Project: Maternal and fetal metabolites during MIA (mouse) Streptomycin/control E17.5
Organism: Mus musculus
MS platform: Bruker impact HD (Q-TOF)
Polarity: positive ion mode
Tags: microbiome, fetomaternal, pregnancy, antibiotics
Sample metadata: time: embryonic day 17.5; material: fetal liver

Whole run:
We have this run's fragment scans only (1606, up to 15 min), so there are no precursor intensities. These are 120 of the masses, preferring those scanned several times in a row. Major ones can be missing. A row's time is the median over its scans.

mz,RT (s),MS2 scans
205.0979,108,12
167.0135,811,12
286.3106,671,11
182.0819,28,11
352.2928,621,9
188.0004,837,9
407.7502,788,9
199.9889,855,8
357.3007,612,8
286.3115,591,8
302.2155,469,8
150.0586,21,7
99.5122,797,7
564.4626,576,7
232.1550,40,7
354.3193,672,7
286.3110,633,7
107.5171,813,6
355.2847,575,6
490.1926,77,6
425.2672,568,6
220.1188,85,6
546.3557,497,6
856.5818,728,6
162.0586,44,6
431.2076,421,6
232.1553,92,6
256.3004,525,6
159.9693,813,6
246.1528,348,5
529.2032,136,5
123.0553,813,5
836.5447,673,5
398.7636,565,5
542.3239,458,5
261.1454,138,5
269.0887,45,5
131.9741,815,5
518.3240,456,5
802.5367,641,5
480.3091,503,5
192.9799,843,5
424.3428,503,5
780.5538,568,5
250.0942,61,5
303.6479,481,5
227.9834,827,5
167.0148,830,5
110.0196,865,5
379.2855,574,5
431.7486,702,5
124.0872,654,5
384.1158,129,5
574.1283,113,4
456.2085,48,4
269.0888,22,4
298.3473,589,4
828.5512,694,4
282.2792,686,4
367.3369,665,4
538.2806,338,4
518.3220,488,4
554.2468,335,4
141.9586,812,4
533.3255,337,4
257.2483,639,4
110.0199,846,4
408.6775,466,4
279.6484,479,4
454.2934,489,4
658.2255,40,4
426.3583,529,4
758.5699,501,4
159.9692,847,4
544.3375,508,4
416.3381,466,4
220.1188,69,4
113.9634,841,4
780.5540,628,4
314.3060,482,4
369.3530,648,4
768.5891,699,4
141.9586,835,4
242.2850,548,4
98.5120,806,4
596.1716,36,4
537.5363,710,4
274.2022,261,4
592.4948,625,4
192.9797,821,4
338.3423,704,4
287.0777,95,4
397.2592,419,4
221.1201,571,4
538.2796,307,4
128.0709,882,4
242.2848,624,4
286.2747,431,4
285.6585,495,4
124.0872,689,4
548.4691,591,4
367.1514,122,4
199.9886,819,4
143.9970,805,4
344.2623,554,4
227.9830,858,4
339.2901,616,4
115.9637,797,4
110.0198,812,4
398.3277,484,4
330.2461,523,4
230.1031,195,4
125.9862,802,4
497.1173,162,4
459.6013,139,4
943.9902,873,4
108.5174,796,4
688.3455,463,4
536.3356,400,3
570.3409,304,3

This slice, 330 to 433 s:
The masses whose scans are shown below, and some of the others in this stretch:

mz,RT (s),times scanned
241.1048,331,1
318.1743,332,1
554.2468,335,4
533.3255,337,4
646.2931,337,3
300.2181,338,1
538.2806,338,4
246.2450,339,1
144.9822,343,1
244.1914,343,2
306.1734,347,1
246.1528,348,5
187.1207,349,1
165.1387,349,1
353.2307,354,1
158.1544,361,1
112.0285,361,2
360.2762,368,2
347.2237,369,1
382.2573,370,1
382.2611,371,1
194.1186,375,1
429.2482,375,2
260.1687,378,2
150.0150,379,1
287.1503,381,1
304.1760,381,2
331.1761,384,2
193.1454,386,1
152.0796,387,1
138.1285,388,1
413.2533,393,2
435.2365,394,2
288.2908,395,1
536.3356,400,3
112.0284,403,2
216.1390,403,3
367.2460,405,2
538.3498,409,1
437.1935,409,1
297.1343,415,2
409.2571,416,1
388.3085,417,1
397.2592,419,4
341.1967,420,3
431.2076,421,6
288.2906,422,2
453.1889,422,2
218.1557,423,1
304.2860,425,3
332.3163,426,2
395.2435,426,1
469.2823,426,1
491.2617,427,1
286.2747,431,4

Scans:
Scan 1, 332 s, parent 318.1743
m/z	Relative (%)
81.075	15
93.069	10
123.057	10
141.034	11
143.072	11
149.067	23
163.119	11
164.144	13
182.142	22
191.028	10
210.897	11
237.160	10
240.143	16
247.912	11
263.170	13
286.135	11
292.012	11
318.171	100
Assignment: By mass alone: 164.144 C11H18N+.

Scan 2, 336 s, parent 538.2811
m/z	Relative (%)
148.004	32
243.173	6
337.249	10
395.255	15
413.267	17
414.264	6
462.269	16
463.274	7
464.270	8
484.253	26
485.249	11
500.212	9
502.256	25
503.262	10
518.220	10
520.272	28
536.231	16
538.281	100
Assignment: Level 3: C26H45NO7S | [M+Na]+ | Taurocholic acid or isomer | CC(CCC(=O)NCCS(=O)(=O)O)C1CCC2C3C(O)CC4CC(O)CCC4(C)C3CC(O)C12C Ambiguous: CC(CCC(=O)NCCS(=O)(=O)O)C1C(O)CC2C3C(O)CC4CC(O)CCC4(C)C3CCC21C fits too.
Peak assignments: 538.281: precursor; 520.272: C26H43NNaO6S+ (H2O lost); 464.270: C22H42NO7S+ (C4H3Na lost); 462.269: C26H40NO4S+; 337.249: C22H34NaO+

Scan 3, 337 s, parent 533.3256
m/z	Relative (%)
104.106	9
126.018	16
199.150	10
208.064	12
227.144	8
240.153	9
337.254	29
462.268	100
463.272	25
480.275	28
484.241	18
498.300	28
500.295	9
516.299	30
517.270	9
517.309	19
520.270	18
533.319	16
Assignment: Comes out with scan 2, and the two masses fit one molecule, C26H45NO7S, as [M+Na]+ there and [M+NH4]+ here. [M+NH4]+ of C26H45NO7S: Taurocholic acid, CC(CCC(=O)NCCS(=O)(=O)O)C1CCC2C3C(O)CC4CC(O)CCC4(C)C3CC(O)C12C, or an isomer much like it. (p = 0.93). Likely class: Steroids and steroid derivatives.
Structure candidates for C26H45NO7S [M+NH4]+, most likely first: Taurocholic acid, CC(CCC(=O)NCCS(=O)(=O)O)C1CCC2C3C(O)CC4CC(O)CCC4(C)C3CC(O)C12C 20%; CC(CCC(=O)NCCS(=O)(=O)O)C1CCC2C3(O)CCC4CC(O)CCC4(C)C3CC(O)C12C 11%; CC1CC(O)CC2CC(O)C3C(CC(O)C4(C)C(C(C)CCC(=O)NCCS(=O)(=O)O)CCC34)C12 5%; none of these 64%
Peak assignments: 533.319: precursor; 516.299: C26H46NO7S+ (NH3 lost); 480.275: C26H42NO5S+ (2 H2O + NH3 lost); 462.268: C26H40NO4S+; 208.064: C7H14NO4S+; 199.150: C12H23S+; 126.018: C5H4NO3+; 104.106: C5H14NO+

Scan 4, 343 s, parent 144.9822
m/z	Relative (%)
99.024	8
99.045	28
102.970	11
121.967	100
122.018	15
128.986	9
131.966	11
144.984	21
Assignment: Likely inorganic or metal-containing ion. (p = 0.80)

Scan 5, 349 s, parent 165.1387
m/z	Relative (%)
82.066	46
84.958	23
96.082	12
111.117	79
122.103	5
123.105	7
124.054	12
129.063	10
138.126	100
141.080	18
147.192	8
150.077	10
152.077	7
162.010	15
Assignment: Best ion formula, uncertain: C10H17N2+. The call may need more than this one scan. (p = 0.51).
Peak assignments: 138.126: C9H16N+ (HCN lost); 111.117: C8H15+ (C2H2N2 lost); 82.066: C5H8N+ (C5H9N lost)

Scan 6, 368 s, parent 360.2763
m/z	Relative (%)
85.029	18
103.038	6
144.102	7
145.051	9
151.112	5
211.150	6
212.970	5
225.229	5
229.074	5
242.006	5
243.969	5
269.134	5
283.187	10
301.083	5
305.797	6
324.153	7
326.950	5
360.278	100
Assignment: Fragments are those of a acylcarnitine. Mass fits CAR 12:0;O, C19H37NO5, as [M+H]+. Only the carbons, unsaturation and extra oxygens of the chain are known.
Peak assignments: 360.278: precursor; 151.112: C10H15O+; 144.102: C7H14NO2+; 103.038: C4H7O3+; 85.029: C4H5O2+

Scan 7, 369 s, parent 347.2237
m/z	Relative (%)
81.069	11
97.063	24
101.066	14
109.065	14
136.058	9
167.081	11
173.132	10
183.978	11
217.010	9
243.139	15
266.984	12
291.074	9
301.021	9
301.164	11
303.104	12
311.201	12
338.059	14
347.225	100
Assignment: Best ion formula, uncertain: C21H31O4+.

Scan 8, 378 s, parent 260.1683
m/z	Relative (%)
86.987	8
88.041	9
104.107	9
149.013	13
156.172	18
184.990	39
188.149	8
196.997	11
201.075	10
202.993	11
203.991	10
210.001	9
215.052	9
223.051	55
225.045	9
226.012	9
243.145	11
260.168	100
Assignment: By mass alone: 104.107 C5H14NO+, 88.041 C3H6NO2+.

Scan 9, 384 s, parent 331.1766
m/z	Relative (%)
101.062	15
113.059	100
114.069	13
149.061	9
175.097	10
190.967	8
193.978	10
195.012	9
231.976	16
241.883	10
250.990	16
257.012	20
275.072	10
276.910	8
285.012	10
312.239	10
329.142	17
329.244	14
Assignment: Best ion formula, uncertain: C16H27O7+. Much of the strong signal is not assigned to this ion.

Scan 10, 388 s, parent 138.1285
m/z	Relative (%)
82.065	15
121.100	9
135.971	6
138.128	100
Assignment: Likely formula C9H15N ([M+H]+, ion C9H16N+). (p = 0.90).
Peak assignments: 138.128: precursor; 121.100: C9H13+ (NH3 lost); 82.065: C5H8N+ (C4H8 lost)

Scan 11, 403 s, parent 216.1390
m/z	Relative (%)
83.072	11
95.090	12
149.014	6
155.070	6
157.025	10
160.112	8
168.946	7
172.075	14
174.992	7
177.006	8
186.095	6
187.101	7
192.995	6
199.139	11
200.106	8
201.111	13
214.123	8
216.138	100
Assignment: Likely formula C14H17NO ([M+H]+, ion C14H18NO+).

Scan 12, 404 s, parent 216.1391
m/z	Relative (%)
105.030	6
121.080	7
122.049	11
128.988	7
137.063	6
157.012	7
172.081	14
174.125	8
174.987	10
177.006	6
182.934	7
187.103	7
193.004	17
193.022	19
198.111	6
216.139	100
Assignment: Best ion formula, uncertain: C14H18NO+. A better scan would help confirm this.

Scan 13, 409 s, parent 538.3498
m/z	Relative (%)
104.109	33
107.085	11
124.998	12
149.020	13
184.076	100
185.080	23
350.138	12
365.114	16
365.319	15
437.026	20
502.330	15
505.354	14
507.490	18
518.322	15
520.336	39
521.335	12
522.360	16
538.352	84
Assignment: Probably LPC 18:1;O, C26H52NO8P, as [M+H]+.

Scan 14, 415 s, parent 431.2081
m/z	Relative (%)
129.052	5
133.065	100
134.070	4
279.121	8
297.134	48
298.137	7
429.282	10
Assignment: Best ion formula, uncertain: C24H31O7+. (p = 0.67).
Peak assignments: 297.134: C15H21O6+; 279.121: C15H19O5+; 133.065: C9H9O+

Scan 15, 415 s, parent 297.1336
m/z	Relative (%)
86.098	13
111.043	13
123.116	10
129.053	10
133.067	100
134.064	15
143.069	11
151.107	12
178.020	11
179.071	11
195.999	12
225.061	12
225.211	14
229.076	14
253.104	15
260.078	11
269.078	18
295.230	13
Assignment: By mass alone: 151.107 C5H15N2O3+.

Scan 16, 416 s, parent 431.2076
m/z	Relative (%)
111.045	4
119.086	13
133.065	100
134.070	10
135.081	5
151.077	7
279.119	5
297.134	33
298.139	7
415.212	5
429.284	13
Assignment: Best ion formula, uncertain: C24H31O7+. (p = 0.67).
Peak assignments: 297.134: C15H21O6+; 135.081: C9H11O+; 133.065: C9H9O+; 119.086: C9H11+

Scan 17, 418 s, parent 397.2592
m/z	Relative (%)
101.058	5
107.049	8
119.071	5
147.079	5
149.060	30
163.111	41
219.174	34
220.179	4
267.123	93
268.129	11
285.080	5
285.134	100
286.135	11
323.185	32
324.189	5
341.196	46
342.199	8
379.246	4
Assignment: [M+H]+ of C22H36O6; a weak lead is CC(C)(C)c1cc(CCC(=O)OCC(CO)(CO)CO)cc(C(C)(C)C)c1O or something close to it. (p = 0.53).
Structure candidates for C22H36O6 [M+H]+, most likely first: CC(C)(C)c1cc(CCC(=O)OCC(CO)(CO)CO)cc(C(C)(C)C)c1O 49%; none of these 51%
Peak assignments: 379.246: C22H35O5+ (H2O lost); 341.196: C18H29O6+ (C4H8 lost); 323.185: C18H27O5+ (C4H10O lost); 285.134: C14H21O6+; 267.123: C14H19O5+; 219.174: C15H23O+; 163.111: C11H15O+; 149.060: C9H9O2+; 147.079: C10H11O+; 119.071: C5H11O3+; 107.049: C7H7O+

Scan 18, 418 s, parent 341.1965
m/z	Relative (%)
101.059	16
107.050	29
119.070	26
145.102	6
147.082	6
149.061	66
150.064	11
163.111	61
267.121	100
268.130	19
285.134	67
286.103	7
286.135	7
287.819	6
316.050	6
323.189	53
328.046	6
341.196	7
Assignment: Ion formula C18H29O6+; adduct and structure open. (p = 1.00).
Peak assignments: 341.196: precursor; 285.134: C14H21O6+ (C4H8 lost); 267.121: C14H19O5+ (C4H10O lost); 163.111: C11H15O+; 149.061: C9H9O2+; 145.102: C11H13+; 119.070: C5H11O3+; 107.050: C7H7O+; 101.059: C5H9O2+

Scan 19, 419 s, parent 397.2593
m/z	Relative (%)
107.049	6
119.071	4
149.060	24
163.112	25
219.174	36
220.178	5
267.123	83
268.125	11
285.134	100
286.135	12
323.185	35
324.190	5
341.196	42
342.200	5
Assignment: [M+H]+ of C22H36O6; a weak lead is CC(C)(C)c1cc(CCC(=O)OCC(CO)(CO)CO)cc(C(C)(C)C)c1O or something close to it. (p = 0.53).
Structure candidates for C22H36O6 [M+H]+, most likely first: CC(C)(C)c1cc(CCC(=O)OCC(CO)(CO)CO)cc(C(C)(C)C)c1O 49%; none of these 51%
Peak assignments: 341.196: C18H29O6+ (C4H8 lost); 323.185: C18H27O5+ (C4H10O lost); 285.134: C14H21O6+; 267.123: C14H19O5+; 219.174: C15H23O+; 163.112: C11H15O+; 149.060: C9H9O2+; 119.071: C5H11O3+; 107.049: C7H7O+

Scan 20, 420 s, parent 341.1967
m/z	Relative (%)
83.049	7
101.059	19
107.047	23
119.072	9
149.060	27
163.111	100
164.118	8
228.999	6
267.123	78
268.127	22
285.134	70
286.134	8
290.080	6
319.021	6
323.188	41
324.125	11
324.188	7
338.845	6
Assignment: Likely formula C18H28O6 ([M+H]+, ion C18H29O6+). (p = 0.97).
Structure candidates for C18H28O6 [M+H]+, most likely first: CC(C)(C)c1cc(CCC(=O)OCC(CO)(CO)CO)ccc1O (in silico) 21%; none of these 79%
Peak assignments: 285.134: C14H21O6+ (C4H8 lost); 267.123: C14H19O5+ (C4H10O lost); 163.111: C11H15O+; 149.060: C9H9O2+; 101.059: C5H9O2+; 83.049: C5H7O+

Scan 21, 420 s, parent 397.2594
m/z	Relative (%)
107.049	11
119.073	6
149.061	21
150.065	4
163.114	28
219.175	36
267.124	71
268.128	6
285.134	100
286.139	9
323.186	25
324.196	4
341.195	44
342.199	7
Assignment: [M+H]+ of C22H36O6; a weak lead is CC(C)(C)c1cc(CCC(=O)OCC(CO)(CO)CO)cc(C(C)(C)C)c1O or something close to it. (p = 0.53). Likely class: Fatty Acyls.
Structure candidates for C22H36O6 [M+H]+, most likely first: CC(C)(C)c1cc(CCC(=O)OCC(CO)(CO)CO)cc(C(C)(C)C)c1O 49%; none of these 51%
Peak assignments: 341.195: C18H29O6+ (C4H8 lost); 323.186: C18H27O5+ (C4H10O lost); 285.134: C14H21O6+; 267.124: C14H19O5+; 219.175: C15H23O+; 149.061: C9H9O2+; 107.049: C7H7O+

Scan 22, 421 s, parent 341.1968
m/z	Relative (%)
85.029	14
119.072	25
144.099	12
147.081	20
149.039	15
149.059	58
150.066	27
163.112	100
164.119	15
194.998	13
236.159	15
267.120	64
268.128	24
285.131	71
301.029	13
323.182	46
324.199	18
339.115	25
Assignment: Likely formula C18H28O6 ([M+H]+, ion C18H29O6+). A better scan would help confirm this. (p = 0.93).
Structure candidates for C18H28O6 [M+H]+, most likely first: CC(C)(C)c1cc(CCC(=O)OCC(CO)(CO)CO)ccc1O (in silico) 19%; none of these 81%
Peak assignments: 323.182: C18H27O5+ (H2O lost); 285.131: C14H21O6+ (C4H8 lost); 267.120: C14H19O5+ (C4H10O lost); 163.112: C11H15O+; 149.059: C9H9O2+; 147.081: C10H11O+; 85.029: C4H5O2+

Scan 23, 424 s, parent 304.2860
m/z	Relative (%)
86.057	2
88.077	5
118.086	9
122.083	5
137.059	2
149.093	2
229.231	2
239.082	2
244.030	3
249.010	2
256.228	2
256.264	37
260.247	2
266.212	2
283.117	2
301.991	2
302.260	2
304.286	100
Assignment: Ion formula C17H38NO3+; adduct and structure open. A better scan would help confirm this. (p = 0.95).
Peak assignments: 304.286: precursor; 256.264: C16H34NO+ (CH4O2 lost); 256.228: C15H30NO2+; 118.086: C5H12NO2+; 88.077: C4H10NO+

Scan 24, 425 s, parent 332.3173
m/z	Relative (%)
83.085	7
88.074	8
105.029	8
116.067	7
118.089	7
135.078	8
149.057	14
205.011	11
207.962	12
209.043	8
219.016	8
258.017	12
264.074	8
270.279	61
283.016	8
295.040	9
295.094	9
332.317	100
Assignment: Best ion formula, uncertain: C19H42NO3+. A better scan would help confirm this.

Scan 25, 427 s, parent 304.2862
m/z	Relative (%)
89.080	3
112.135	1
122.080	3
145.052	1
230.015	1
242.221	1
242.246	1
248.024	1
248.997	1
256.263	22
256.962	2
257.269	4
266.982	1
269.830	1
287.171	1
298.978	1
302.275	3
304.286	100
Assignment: Ion formula C17H38NO3+; adduct and structure open. A better scan would help confirm this. (p = 0.95).
Peak assignments: 304.286: precursor; 256.263: C16H34NO+ (CH4O2 lost); 242.246: C15H32NO+ (C2H6O2 lost); 122.080: C4H12NO3+

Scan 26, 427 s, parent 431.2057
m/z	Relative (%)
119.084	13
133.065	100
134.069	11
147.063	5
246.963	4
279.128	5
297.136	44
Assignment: Best ion formula, uncertain: C24H31O7+. (p = 0.53).
Peak assignments: 297.136: C15H21O6+; 133.065: C9H9O+; 119.084: C9H11+

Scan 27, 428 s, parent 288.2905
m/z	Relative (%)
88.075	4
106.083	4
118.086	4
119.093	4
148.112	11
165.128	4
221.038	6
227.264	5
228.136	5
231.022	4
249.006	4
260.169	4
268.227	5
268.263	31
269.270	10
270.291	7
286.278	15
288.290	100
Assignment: Best ion formula, uncertain: C17H38NO2+.

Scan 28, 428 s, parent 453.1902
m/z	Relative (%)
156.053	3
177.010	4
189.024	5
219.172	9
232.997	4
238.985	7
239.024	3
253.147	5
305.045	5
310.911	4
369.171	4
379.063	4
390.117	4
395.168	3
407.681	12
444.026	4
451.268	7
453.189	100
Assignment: Best ion formula, uncertain: C24H30NaO7+. This ion alone may not settle the call.

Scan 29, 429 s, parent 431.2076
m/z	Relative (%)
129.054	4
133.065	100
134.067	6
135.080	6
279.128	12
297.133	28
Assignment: Best ion formula, uncertain: C24H31O7+. A better scan would help confirm this. (p = 0.73).
Peak assignments: 297.133: C15H21O6+; 135.080: C9H11O+; 133.065: C9H9O+; 129.054: C6H9O3+

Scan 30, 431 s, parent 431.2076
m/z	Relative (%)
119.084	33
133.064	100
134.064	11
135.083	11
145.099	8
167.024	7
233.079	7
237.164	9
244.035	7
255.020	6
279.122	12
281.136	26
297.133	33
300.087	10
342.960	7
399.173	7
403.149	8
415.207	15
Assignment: Best ion formula, uncertain: C24H31O7+. (p = 0.80).
Peak assignments: 297.133: C15H21O6+; 279.122: C15H19O5+; 237.164: C18H21+; 233.079: C13H13O4+; 133.064: C9H9O+

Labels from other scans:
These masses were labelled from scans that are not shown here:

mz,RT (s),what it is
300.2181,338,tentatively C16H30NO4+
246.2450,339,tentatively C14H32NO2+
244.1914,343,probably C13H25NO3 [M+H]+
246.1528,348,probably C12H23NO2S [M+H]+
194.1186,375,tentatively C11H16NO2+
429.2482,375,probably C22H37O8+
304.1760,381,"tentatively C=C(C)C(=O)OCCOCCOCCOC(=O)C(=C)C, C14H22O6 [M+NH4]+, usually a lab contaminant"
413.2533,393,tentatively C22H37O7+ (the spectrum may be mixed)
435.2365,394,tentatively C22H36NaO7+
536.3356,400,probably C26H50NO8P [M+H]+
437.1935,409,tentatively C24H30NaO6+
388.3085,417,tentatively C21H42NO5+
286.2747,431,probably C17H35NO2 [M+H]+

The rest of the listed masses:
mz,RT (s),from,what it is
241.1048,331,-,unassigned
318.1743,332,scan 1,unassigned
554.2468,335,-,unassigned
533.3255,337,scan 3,"Taurocholic acid or an isomer, C26H45NO7S [M+NH4]+"
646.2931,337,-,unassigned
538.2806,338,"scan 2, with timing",probably [M+Na]+ of the molecule that gives 533.3255 (Taurocholic acid or an isomer)
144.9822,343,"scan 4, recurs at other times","probably an inorganic or metal-containing ion (perhaps background, or a peak's tail)"
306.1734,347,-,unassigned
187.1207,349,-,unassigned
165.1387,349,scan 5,tentatively C10H17N2+
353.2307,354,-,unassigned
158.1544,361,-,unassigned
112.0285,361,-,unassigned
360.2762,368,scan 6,"CAR 12:0;O, C19H37NO5 [M+H]+"
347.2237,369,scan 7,tentatively C21H31O4+
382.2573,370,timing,probably [M+Na]+ of the molecule that gives 360.2762 (CAR 12:0;O)
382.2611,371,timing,probably [M+Na]+ of the molecule that gives 360.2762 (CAR 12:0;O)
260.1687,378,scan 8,unassigned
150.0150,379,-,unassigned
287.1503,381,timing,"probably [M+H]+ of the molecule that gives 304.1760 (tentatively C=C(C)C(=O)OCCOCCOCCOC(=O)C(=C)C), usually a lab contaminant"
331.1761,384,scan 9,tentatively C16H27O7+ (the spectrum may be mixed)
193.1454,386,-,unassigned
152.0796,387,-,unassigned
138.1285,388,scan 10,probably C9H15N [M+H]+
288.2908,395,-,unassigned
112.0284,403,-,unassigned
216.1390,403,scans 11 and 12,probably C14H17NO [M+H]+
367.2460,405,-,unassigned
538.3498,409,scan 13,"likely LPC 18:1;O, C26H52NO8P [M+H]+"
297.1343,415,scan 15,unassigned
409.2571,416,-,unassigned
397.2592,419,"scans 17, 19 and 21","tentatively CC(C)(C)c1cc(CCC(=O)OCC(CO)(CO)CO)cc(C(C)(C)C)c1O or an isomer, C22H36O6 [M+H]+, usually a lab contaminant"
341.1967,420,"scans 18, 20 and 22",probably C18H28O6 [M+H]+
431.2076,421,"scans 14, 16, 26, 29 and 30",tentatively C24H31O7+
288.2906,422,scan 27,tentatively C17H38NO2+
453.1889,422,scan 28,tentatively C24H30NaO7+
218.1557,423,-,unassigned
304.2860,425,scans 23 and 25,probably C17H38NO3+
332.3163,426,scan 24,tentatively C19H42NO3+
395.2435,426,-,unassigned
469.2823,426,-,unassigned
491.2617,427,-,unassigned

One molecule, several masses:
- At 337 s, 2 masses probably come from one molecule, Taurocholic acid or an isomer (C26H45NO7S): 533.3255 [M+NH4]+ and 538.2806 [M+Na]+.
- At 368 s, 3 masses probably come from one molecule, CAR 12:0;O (C19H37NO5): 360.2762 [M+H]+, 382.2573 [M+Na]+ and 382.2611 [M+Na]+.
- At 381 s, 2 masses probably come from one molecule, tentatively C=C(C)C(=O)OCCOCCOCCOC(=O)C(=C)C (C14H22O6), usually a lab contaminant: 304.1760 [M+NH4]+ and 287.1503 [M+H]+.